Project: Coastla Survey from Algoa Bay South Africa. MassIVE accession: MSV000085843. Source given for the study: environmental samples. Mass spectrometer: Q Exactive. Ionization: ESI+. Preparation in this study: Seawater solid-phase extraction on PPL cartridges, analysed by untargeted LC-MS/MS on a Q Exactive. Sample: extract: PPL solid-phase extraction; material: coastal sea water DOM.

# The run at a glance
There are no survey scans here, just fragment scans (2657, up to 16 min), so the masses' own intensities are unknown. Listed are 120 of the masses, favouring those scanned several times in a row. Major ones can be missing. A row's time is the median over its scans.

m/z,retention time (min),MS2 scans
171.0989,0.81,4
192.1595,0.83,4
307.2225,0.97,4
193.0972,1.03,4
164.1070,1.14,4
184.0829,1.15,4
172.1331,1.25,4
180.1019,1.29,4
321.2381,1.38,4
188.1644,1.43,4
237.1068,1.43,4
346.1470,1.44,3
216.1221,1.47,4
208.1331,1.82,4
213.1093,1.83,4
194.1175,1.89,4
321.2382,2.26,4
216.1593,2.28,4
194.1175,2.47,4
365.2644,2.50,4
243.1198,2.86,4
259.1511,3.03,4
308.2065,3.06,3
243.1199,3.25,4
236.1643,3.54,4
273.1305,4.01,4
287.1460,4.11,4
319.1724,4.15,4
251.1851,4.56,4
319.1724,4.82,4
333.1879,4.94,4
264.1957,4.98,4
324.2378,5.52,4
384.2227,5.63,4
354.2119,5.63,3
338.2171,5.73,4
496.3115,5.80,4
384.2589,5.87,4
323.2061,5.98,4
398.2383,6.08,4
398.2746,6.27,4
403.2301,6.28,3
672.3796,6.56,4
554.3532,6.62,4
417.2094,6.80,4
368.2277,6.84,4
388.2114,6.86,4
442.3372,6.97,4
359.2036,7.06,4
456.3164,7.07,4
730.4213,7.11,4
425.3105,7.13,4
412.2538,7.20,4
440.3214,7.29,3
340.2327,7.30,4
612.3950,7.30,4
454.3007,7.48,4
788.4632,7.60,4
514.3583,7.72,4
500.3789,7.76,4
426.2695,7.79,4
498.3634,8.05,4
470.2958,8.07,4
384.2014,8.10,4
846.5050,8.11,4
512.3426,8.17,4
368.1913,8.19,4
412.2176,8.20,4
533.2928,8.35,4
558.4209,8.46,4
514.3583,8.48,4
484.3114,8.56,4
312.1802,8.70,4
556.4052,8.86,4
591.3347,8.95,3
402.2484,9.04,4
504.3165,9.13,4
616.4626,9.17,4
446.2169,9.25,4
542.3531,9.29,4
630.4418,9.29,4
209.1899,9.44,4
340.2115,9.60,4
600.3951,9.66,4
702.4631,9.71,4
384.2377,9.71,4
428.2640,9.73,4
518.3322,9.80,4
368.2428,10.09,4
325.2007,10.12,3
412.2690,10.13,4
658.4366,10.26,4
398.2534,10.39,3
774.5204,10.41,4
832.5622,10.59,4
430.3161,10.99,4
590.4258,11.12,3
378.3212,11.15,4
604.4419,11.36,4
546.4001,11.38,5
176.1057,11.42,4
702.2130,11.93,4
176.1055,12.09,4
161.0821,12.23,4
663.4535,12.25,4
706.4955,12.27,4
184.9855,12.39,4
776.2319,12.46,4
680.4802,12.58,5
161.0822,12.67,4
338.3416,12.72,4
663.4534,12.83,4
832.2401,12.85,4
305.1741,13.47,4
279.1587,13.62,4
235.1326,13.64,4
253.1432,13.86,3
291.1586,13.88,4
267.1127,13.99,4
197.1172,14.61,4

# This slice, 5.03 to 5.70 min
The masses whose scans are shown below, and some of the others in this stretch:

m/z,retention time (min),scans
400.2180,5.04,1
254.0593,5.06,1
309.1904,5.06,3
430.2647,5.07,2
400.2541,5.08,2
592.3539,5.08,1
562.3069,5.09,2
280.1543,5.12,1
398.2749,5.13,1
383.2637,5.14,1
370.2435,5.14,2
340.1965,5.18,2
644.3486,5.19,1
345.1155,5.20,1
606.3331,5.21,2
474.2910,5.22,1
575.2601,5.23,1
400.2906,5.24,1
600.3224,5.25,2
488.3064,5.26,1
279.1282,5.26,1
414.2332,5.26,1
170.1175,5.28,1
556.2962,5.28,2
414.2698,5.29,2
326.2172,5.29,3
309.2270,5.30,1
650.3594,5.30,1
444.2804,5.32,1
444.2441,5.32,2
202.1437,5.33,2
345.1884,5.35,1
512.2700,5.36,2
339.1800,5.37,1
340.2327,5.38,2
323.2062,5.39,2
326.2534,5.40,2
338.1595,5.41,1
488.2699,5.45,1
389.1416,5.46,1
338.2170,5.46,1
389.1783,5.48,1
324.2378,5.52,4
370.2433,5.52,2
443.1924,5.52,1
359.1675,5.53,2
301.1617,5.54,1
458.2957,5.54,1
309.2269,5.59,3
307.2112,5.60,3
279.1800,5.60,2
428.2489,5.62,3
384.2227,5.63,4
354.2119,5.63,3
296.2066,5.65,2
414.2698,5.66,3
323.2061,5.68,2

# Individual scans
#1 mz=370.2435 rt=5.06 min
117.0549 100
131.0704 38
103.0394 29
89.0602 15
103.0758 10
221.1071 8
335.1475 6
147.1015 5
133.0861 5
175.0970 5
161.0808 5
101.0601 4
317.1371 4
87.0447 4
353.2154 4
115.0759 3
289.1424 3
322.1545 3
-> Likely formula C16H32O8 ([M+NH4]+, ion C16H36NO8+). Class: Carboxylic acids and derivatives.
Assigned peaks: 175.0970: C8H15O4+; 161.0808: C7H13O4+; 147.1015: C7H15O3+; 133.0861: C6H13O3+; 131.0704: C6H11O3+; 117.0549: C5H9O3+; 103.0758: C5H11O2+; 103.0394: C4H7O3+; 101.0601: C5H9O2+; 89.0602: C4H9O2+

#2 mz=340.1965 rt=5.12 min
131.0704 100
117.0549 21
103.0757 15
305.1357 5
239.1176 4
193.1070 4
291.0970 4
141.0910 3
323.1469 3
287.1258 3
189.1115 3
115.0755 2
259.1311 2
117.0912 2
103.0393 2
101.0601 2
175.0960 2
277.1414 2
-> Likely formula C14H26O8 ([M+NH4]+, ion C14H30NO8+).
Assigned peaks: 131.0704: C6H11O3+; 117.0549: C5H9O3+; 103.0757: C5H11O2+

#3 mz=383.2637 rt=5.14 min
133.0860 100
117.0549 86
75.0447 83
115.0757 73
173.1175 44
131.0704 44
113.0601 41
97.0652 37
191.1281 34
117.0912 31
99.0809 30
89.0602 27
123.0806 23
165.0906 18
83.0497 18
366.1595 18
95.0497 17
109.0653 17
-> Likely formula C18H38O8 ([M+H]+, ion C18H39O8+).
Assigned peaks: 191.1281: C9H19O4+; 173.1175: C9H17O3+; 165.0906: C10H13O2+; 133.0860: C6H13O3+; 131.0704: C6H11O3+; 123.0806: C8H11O+; 117.0912: C6H13O2+; 117.0549: C5H9O3+; 115.0757: C6H11O2+; 113.0601: C6H9O2+; 109.0653: C7H9O+; 99.0809: C6H11O+; 97.0652: C6H9O+; 95.0497: C6H7O+; 89.0602: C4H9O2+; 83.0497: C5H7O+; 75.0447: C3H7O2+

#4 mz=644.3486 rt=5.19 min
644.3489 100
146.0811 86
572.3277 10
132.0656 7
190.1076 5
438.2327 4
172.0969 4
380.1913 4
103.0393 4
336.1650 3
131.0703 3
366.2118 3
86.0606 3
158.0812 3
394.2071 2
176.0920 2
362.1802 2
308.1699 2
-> The ion is best explained as C28H54NO15+.
Assigned peaks: 644.3489: C28H54NO15+ precursor; 572.3277: C25H50NO13+; 438.2327: C19H36NO10+; 380.1913: C16H30NO9+; 190.1076: C8H16NO4+; 172.0969: C8H14NO3+; 146.0811: C6H12NO3+; 132.0656: C5H10NO3+; 103.0393: C4H7O3+

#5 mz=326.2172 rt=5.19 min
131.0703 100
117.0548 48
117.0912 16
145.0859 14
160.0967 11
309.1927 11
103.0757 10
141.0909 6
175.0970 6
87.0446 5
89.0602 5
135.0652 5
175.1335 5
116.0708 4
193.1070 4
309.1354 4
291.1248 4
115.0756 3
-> Likely formula C14H28O7 ([M+NH4]+, ion C14H32NO7+).
Assigned peaks: 193.1070: C8H17O5+; 175.1335: C9H19O3+; 175.0970: C8H15O4+; 160.0967: C7H14NO3+; 145.0859: C7H13O3+; 141.0909: C8H13O2+; 135.0652: C5H11O4+; 131.0703: C6H11O3+; 117.0912: C6H13O2+; 117.0548: C5H9O3+; 103.0757: C5H11O2+; 89.0602: C4H9O2+; 87.0446: C4H7O2+

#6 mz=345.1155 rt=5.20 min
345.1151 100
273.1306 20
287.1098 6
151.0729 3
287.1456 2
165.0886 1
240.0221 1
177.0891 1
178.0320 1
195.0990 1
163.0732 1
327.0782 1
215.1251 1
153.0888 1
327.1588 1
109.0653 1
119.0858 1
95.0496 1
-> Best ion formula, uncertain: C13H22NaO9+. Another ion of the same compound would help confirm this.
Assigned peaks: 345.1151: C13H22NaO9+ precursor; 287.1098: C11H20NaO7+; 273.1306: C11H22NaO6+; 195.0990: C9H16NaO3+; 177.0891: C9H14NaO2+; 165.0886: C8H14NaO2+; 163.0732: C8H12NaO2+; 151.0729: C7H12NaO2+

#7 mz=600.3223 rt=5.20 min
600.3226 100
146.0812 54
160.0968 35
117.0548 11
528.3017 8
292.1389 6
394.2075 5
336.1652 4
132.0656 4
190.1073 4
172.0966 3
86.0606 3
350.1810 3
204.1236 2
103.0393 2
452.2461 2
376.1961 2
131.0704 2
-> Level 4: C26H50NO14+.
Assigned peaks: 600.3226: C26H50NO14+ precursor; 528.3017: C23H46NO12+; 394.2075: C17H32NO9+; 350.1810: C15H28NO8+; 336.1652: C14H26NO8+; 292.1389: C12H22NO7+; 204.1236: C9H18NO4+; 190.1073: C8H16NO4+; 172.0966: C8H14NO3+; 160.0968: C7H14NO3+; 146.0812: C6H12NO3+; 132.0656: C5H10NO3+; 117.0548: C5H9O3+; 103.0393: C4H7O3+; 86.0606: C4H8NO+

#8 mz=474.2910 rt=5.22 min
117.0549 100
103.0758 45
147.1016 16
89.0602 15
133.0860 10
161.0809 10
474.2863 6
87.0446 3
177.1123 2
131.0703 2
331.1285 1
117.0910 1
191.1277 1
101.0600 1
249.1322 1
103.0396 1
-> [M+NH4]+ of C20H40O11; best candidate, uncertain: COCCOCCOCCOCCOCCOCCOCCOCCOCC(=O)OC.
Structure candidates for C20H40O11 [M+NH4]+, most likely first: COCCOCCOCCOCCOCCOCCOCCOCCOCC(=O)OC 68%; COCCOCCOCCOCCOCCOCCOCCOCCOCCC(=O)O 5%; none of these 27%
Assigned peaks: 474.2863: C20H44NO11+ precursor; 161.0809: C7H13O4+; 147.1016: C7H15O3+; 133.0860: C6H13O3+; 117.0549: C5H9O3+; 103.0758: C5H11O2+; 89.0602: C4H9O2+

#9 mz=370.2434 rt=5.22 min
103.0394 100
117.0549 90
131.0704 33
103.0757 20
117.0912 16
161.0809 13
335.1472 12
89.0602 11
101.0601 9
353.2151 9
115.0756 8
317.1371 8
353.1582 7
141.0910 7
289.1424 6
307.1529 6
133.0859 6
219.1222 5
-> Likely formula C16H32O8 ([M+NH4]+, ion C16H36NO8+).
Assigned peaks: 161.0809: C7H13O4+; 141.0910: C8H13O2+; 133.0859: C6H13O3+; 131.0704: C6H11O3+; 117.0912: C6H13O2+; 117.0549: C5H9O3+; 115.0756: C6H11O2+; 103.0757: C5H11O2+; 103.0394: C4H7O3+; 101.0601: C5H9O2+; 89.0602: C4H9O2+

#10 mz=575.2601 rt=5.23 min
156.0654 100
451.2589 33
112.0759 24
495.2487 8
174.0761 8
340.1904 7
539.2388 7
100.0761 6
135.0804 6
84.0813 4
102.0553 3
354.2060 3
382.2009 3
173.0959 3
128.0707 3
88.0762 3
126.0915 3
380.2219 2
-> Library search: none. Ranked ion formulas (unconfirmed): C29H39N2O10+, score 0.22. Small ions: 174.0761 C7H12NO4+, 156.0654 C7H10NO3+, 135.0804 C9H11O+, 112.0759 C6H10NO+, 100.0761 C5H10NO+.

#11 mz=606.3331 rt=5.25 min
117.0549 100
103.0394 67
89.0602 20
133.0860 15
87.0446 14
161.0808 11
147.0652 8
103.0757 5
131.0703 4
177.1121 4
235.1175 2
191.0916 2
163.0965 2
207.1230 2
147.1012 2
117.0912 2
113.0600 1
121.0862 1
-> Likely COC(=O)COCCOCCOCCOCCOCCOCCOCCOCCOCCOCCOCC(=O)O (C25H48O15, [M+NH4]+).
Structure candidates for C25H48O15 [M+NH4]+, most likely first: COC(=O)COCCOCCOCCOCCOCCOCCOCCOCCOCCOCCOCC(=O)O 71%; none of these 29%
Assigned peaks: 161.0808: C7H13O4+ (piece *CCOCCOCC(=O)OC); 147.0652: C6H11O4+; 133.0860: C6H13O3+; 131.0703: C6H11O3+; 117.0549: C5H9O3+ (piece *CCOCC(=O)OC); 103.0757: C5H11O2+; 103.0394: C4H7O3+; 89.0602: C4H9O2+; 87.0446: C4H7O2+

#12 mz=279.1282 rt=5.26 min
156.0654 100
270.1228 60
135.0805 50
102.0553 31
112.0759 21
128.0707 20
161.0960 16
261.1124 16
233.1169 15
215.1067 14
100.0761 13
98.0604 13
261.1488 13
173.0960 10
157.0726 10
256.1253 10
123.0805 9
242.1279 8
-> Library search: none. Formula: undetermined. Small ions: 112.0759 C6H10NO+, 100.0761 C5H10NO+, 98.0604 C5H8NO+.

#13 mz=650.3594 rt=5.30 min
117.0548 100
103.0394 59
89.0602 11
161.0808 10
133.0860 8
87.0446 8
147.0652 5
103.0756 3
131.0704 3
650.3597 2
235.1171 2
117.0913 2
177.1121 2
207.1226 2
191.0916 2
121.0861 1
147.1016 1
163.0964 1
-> Likely COC(=O)COCCOCCOCCOCCOCCOCCOCCOCCOCCOCCOCCOCC(=O)O (C27H52O16, [M+NH4]+).
Structure candidates for C27H52O16 [M+NH4]+, most likely first: COC(=O)COCCOCCOCCOCCOCCOCCOCCOCCOCCOCCOCCOCC(=O)O 71%; none of these 29%
Assigned peaks: 650.3597: C27H56NO16+ precursor; 161.0808: C7H13O4+ (piece *CCOCCOCC(=O)OC); 147.0652: C6H11O4+; 133.0860: C6H13O3+; 117.0548: C5H9O3+ (piece *CCOCC(=O)OC); 103.0394: C4H7O3+; 89.0602: C4H9O2+; 87.0446: C4H7O2+

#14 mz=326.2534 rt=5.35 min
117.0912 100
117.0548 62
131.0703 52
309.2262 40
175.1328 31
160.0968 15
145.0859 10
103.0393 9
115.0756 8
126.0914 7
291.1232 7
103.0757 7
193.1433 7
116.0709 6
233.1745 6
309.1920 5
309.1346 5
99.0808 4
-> Best ion formula, uncertain: C15H36NO6+.
Assigned peaks: 233.1745: C12H25O4+; 193.1433: C9H21O4+; 175.1328: C9H19O3+; 160.0968: C7H14NO3+; 145.0859: C7H13O3+; 131.0703: C6H11O3+; 126.0914: C7H12NO+; 117.0912: C6H13O2+; 117.0548: C5H9O3+; 116.0709: C5H10NO2+; 115.0756: C6H11O2+; 103.0757: C5H11O2+; 103.0393: C4H7O3+; 99.0808: C6H11O+

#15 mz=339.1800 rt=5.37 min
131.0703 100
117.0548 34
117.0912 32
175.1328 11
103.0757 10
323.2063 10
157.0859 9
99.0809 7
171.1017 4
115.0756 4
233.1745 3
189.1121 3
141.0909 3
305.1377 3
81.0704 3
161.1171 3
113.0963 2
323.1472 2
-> Best ion formula, uncertain: C18H27O6+.
Assigned peaks: 175.1328: C9H19O3+; 171.1017: C9H15O3+; 157.0859: C8H13O3+; 131.0703: C6H11O3+; 117.0912: C6H13O2+; 117.0548: C5H9O3+; 103.0757: C5H11O2+; 99.0809: C6H11O+

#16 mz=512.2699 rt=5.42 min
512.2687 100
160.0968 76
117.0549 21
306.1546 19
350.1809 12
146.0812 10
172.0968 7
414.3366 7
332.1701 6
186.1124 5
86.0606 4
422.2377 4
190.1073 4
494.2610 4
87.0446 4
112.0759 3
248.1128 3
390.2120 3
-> Formula only (level 4): ion C22H42NO12+; adduct uncertain.
Assigned peaks: 512.2687: C22H42NO12+ precursor; 494.2610: C22H40NO11+; 422.2377: C19H36NO9+; 350.1809: C15H28NO8+; 332.1701: C15H26NO7+; 306.1546: C13H24NO7+; 190.1073: C8H16NO4+; 186.1124: C9H16NO3+; 172.0968: C8H14NO3+; 160.0968: C7H14NO3+; 146.0812: C6H12NO3+; 117.0549: C5H9O3+; 112.0759: C6H10NO+; 87.0446: C4H7O2+; 86.0606: C4H8NO+

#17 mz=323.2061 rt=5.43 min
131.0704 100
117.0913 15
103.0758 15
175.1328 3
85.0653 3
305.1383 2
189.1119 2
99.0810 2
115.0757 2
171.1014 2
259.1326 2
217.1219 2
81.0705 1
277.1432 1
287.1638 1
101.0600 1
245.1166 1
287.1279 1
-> Likely formula C15H30O7 ([M+H]+, ion C15H31O7+).
Assigned peaks: 131.0704: C6H11O3+; 117.0913: C6H13O2+; 103.0758: C5H11O2+

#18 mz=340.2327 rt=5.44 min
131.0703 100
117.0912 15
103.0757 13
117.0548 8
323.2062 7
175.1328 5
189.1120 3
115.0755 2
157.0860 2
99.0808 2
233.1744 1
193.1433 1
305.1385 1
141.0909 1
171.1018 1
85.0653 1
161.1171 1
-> Comes out with scan 17, and the two masses fit one molecule, C15H30O7, as [M+H]+ there and [M+NH4]+ here. The ion is then C15H34NO7+.
Structure candidates for C15H30O7 [M+NH4]+, most likely first: CC(O)COC(C)COC(C)COC(C)COC(C)C(=O)O (in silico) 16%; none of these 84%
Assigned peaks: 323.2062: C15H31O7+; 175.1328: C9H19O3+; 131.0703: C6H11O3+; 117.0912: C6H13O2+; 117.0548: C5H9O3+; 103.0757: C5H11O2+

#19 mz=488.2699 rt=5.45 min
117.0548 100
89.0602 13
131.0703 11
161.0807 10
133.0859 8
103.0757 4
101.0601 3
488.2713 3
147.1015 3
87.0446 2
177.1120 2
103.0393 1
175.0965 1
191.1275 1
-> Likely formula C20H38O12 ([M+NH4]+, ion C20H42NO12+).
Assigned peaks: 488.2713: C20H42NO12+ precursor; 161.0807: C7H13O4+; 133.0859: C6H13O3+; 131.0703: C6H11O3+; 117.0548: C5H9O3+; 89.0602: C4H9O2+

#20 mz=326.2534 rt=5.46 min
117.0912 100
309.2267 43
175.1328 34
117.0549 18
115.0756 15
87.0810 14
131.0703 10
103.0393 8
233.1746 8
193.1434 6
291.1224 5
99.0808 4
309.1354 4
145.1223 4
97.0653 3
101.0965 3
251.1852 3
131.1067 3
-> [M+NH4]+ of C15H32O6; a weak lead is PPG (5), CC(O)COC(C)COC(C)COC(C)COC(C)CO or something close to it. Class: Organooxygen compounds.
Structure candidates for C15H32O6 [M+NH4]+, most likely first: PPG (5), CC(O)COC(C)COC(C)COC(C)COC(C)CO 32%; OCCCOCCCOCCCOCCCOCCCO 22%; CC(O)COCC(C)OCC(C)OCC(C)OCC(C)O (in silico) 6%; CC(O)COC(C)COCC(C)OCC(C)OCC(C)O 4%; CC(O)COCC(C)OC(C)COCC(C)OC(C)CO 3%; none of these 33%
Assigned peaks: 309.2267: C15H33O6+; 233.1746: C12H25O4+; 193.1434: C9H21O4+; 175.1328: C9H19O3+; 131.0703: C6H11O3+; 117.0912: C6H13O2+; 117.0549: C5H9O3+; 115.0756: C6H11O2+; 103.0393: C4H7O3+; 99.0808: C6H11O+; 87.0810: C5H11O+

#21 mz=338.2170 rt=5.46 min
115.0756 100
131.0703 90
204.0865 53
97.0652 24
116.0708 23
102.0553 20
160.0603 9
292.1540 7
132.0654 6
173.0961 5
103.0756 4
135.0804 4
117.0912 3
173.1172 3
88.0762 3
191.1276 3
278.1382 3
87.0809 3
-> Best ion formula, uncertain: C15H32NO7+.
Assigned peaks: 173.0961: C12H13O+; 160.0603: C6H10NO4+; 131.0703: C6H11O3+; 115.0756: C6H11O2+; 103.0756: C5H11O2+; 97.0652: C6H9O+

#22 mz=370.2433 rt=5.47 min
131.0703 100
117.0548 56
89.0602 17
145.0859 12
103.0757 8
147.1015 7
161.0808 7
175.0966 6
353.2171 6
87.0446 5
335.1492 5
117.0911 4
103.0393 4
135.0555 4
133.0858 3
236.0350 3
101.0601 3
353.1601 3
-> Likely formula C16H32O8 ([M+NH4]+, ion C16H36NO8+).
Assigned peaks: 353.2171: C16H33O8+; 175.0966: C8H15O4+; 161.0808: C7H13O4+; 147.1015: C7H15O3+; 145.0859: C7H13O3+; 131.0703: C6H11O3+; 117.0911: C6H13O2+; 117.0548: C5H9O3+; 103.0757: C5H11O2+; 89.0602: C4H9O2+; 87.0446: C4H7O2+

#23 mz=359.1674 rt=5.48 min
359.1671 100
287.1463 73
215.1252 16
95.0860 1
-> Likely formula C15H28O8 ([M+Na]+, ion C15H28NaO8+).
Structure candidates for C15H28O8 [M+Na]+, most likely first: C=COCCOCCOCCOCCOCCOCCC(=O)O 19%; O=C(O)CCOCCOCCCCCOCCOCCC(=O)O (in silico) 3%; none of these 78%
Assigned peaks: 359.1671: C15H28NaO8+ precursor; 287.1463: C12H24NaO6+; 215.1252: C9H20NaO4+

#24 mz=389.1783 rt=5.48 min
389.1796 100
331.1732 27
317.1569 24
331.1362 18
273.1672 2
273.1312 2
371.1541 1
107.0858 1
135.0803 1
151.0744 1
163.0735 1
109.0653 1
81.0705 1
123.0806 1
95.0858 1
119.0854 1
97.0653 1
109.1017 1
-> Likely formula C16H30O9 ([M+Na]+, ion C16H30NaO9+). Another ion of the same compound would help confirm this.
Assigned peaks: 389.1796: C16H30NaO9+ precursor; 331.1732: C14H28NaO7+; 331.1362: C13H24NaO8+; 317.1569: C13H26NaO7+; 273.1672: C12H26NaO5+; 273.1312: C11H22NaO6+; 135.0803: C9H11O+; 107.0858: C8H11+

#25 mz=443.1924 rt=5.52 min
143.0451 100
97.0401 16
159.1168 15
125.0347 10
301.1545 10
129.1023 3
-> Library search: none. Ranked ion formulas (unconfirmed): C22H27N4O6+, score 0.75. The first would be C22H26N4O6 as [M+H]+. If C22H27N4O6+: assigned ions: 301.1545 C17H21N2O3+, 159.1168 C12H15+, 143.0451 C5H7N2O3+, 125.0347 C5H5N2O2+, 97.0401 C4H5N2O+.

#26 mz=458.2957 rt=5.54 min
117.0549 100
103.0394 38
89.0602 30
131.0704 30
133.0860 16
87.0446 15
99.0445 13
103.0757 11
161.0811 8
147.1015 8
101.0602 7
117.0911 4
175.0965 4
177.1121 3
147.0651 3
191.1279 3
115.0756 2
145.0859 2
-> Likely formula C20H40O10 ([M+NH4]+, ion C20H44NO10+).
Structure candidates for C20H40O10 [M+NH4]+, most likely first: COC(=O)COCCOCCOCCOCCOCCOCCOCCOC(C)C 14%; CCOC(=O)CCOCCOCCOCCOCCOCCOCCOCCOC 4%; CCOCCOCCOCCOCCOCCOCCOCCOCCC(=O)OC 3%; none of these 79%
Assigned peaks: 161.0811: C7H13O4+; 147.1015: C7H15O3+; 133.0860: C6H13O3+; 131.0704: C6H11O3+; 117.0911: C6H13O2+; 117.0549: C5H9O3+; 103.0757: C5H11O2+; 103.0394: C4H7O3+; 101.0602: C5H9O2+; 99.0445: C5H7O2+; 89.0602: C4H9O2+; 87.0446: C4H7O2+

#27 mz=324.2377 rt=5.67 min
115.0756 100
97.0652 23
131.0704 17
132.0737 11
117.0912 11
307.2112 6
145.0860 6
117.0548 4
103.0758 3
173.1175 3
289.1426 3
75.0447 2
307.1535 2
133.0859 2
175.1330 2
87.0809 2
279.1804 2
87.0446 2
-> Likely formula C15H30O6 ([M+NH4]+, ion C15H34NO6+).
Assigned peaks: 307.2112: C15H31O6+; 145.0860: C7H13O3+; 131.0704: C6H11O3+; 117.0912: C6H13O2+; 117.0548: C5H9O3+; 115.0756: C6H11O2+; 97.0652: C6H9O+

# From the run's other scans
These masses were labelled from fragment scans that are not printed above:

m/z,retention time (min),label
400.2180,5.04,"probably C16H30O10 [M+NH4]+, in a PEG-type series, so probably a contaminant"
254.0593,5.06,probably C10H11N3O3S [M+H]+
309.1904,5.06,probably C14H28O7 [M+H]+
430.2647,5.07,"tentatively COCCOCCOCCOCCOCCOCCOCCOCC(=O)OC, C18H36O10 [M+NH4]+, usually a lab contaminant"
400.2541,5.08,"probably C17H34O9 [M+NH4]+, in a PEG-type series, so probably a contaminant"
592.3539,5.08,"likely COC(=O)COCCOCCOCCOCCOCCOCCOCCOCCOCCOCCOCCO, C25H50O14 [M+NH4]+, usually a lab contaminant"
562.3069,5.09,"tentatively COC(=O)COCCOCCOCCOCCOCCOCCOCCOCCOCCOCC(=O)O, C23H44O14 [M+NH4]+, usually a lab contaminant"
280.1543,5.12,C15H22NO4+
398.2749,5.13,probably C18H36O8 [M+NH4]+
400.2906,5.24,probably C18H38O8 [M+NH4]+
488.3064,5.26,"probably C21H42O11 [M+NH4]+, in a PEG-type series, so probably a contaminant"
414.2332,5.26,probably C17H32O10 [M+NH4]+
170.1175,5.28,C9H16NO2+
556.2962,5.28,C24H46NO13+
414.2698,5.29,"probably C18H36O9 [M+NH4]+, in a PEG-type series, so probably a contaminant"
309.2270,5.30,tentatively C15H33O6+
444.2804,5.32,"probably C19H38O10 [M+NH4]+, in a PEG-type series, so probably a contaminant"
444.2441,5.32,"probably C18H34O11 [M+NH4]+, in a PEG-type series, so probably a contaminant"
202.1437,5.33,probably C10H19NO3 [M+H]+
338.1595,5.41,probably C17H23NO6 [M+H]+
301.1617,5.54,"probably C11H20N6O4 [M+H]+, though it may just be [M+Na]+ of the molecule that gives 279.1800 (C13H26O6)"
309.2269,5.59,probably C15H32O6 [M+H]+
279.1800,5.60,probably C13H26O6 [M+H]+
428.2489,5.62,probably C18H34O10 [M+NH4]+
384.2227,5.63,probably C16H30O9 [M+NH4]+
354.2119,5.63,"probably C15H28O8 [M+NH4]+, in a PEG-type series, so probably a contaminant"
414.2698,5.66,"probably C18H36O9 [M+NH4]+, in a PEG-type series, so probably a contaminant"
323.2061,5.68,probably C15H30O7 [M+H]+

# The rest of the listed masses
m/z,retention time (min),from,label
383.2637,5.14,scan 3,probably C18H38O8 [M+H]+
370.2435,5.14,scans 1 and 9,"probably C16H32O8 [M+NH4]+, in a PEG-type series, so probably a contaminant"
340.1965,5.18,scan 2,probably C14H26O8 [M+NH4]+
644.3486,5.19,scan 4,C28H54NO15+
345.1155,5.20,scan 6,tentatively C13H22NaO9+
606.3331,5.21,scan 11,"likely COC(=O)COCCOCCOCCOCCOCCOCCOCCOCCOCCOCCOCC(=O)O, C25H48O15 [M+NH4]+, usually a lab contaminant"
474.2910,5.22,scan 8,"tentatively COCCOCCOCCOCCOCCOCCOCCOCCOCC(=O)OC, C20H40O11 [M+NH4]+, usually a lab contaminant"
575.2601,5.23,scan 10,unknown
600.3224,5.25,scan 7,C26H50NO14+
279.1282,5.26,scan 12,unknown
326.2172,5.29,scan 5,"probably C14H28O7 [M+NH4]+, in a PEG-type series, so probably a contaminant"
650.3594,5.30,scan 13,"likely COC(=O)COCCOCCOCCOCCOCCOCCOCCOCCOCCOCCOCCOCC(=O)O, C27H52O16 [M+NH4]+, usually a lab contaminant"
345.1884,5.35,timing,probably [M+Na]+ of the molecule that gives 323.2062 (C15H30O7)
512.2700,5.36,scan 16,C22H42NO12+
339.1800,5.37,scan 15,tentatively C18H27O6+
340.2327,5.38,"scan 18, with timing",probably [M+NH4]+ of the molecule that gives 323.2062 (C15H30O7)
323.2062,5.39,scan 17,probably C15H30O7 [M+H]+
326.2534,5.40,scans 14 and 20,"tentatively PPG (5) or an isomer, C15H32O6 [M+NH4]+, usually a lab contaminant"
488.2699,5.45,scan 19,"probably C20H38O12 [M+NH4]+, in a PEG-type series, so probably a contaminant"
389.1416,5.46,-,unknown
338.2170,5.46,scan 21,tentatively C15H32NO7+
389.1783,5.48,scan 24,probably C16H30O9 [M+Na]+
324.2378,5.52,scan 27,probably C15H30O6 [M+NH4]+
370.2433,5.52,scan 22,"probably C16H32O8 [M+NH4]+, in a PEG-type series, so probably a contaminant"
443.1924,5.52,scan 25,unknown
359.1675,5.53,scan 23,probably C15H28O8 [M+Na]+
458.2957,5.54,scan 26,"probably C20H40O10 [M+NH4]+, in a PEG-type series, so probably a contaminant"
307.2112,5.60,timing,probably [M+H]+ of the molecule that gives 324.2378 (C15H30O6)
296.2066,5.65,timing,probably [M+NH4]+ of the molecule that gives 279.1800 (C13H26O6)

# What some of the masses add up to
- At 5.39 min, 3 masses probably come from one molecule, C15H30O7: 323.2062 [M+H]+, 345.1884 [M+Na]+ and 340.2327 [M+NH4]+.
- At 5.52 min, 2 masses probably come from one molecule, C15H30O6: 324.2378 [M+NH4]+ and 307.2112 [M+H]+.
- At 5.60 min, 2 masses probably come from one molecule, C13H26O6: 279.1800 [M+H]+ and 296.2066 [M+NH4]+.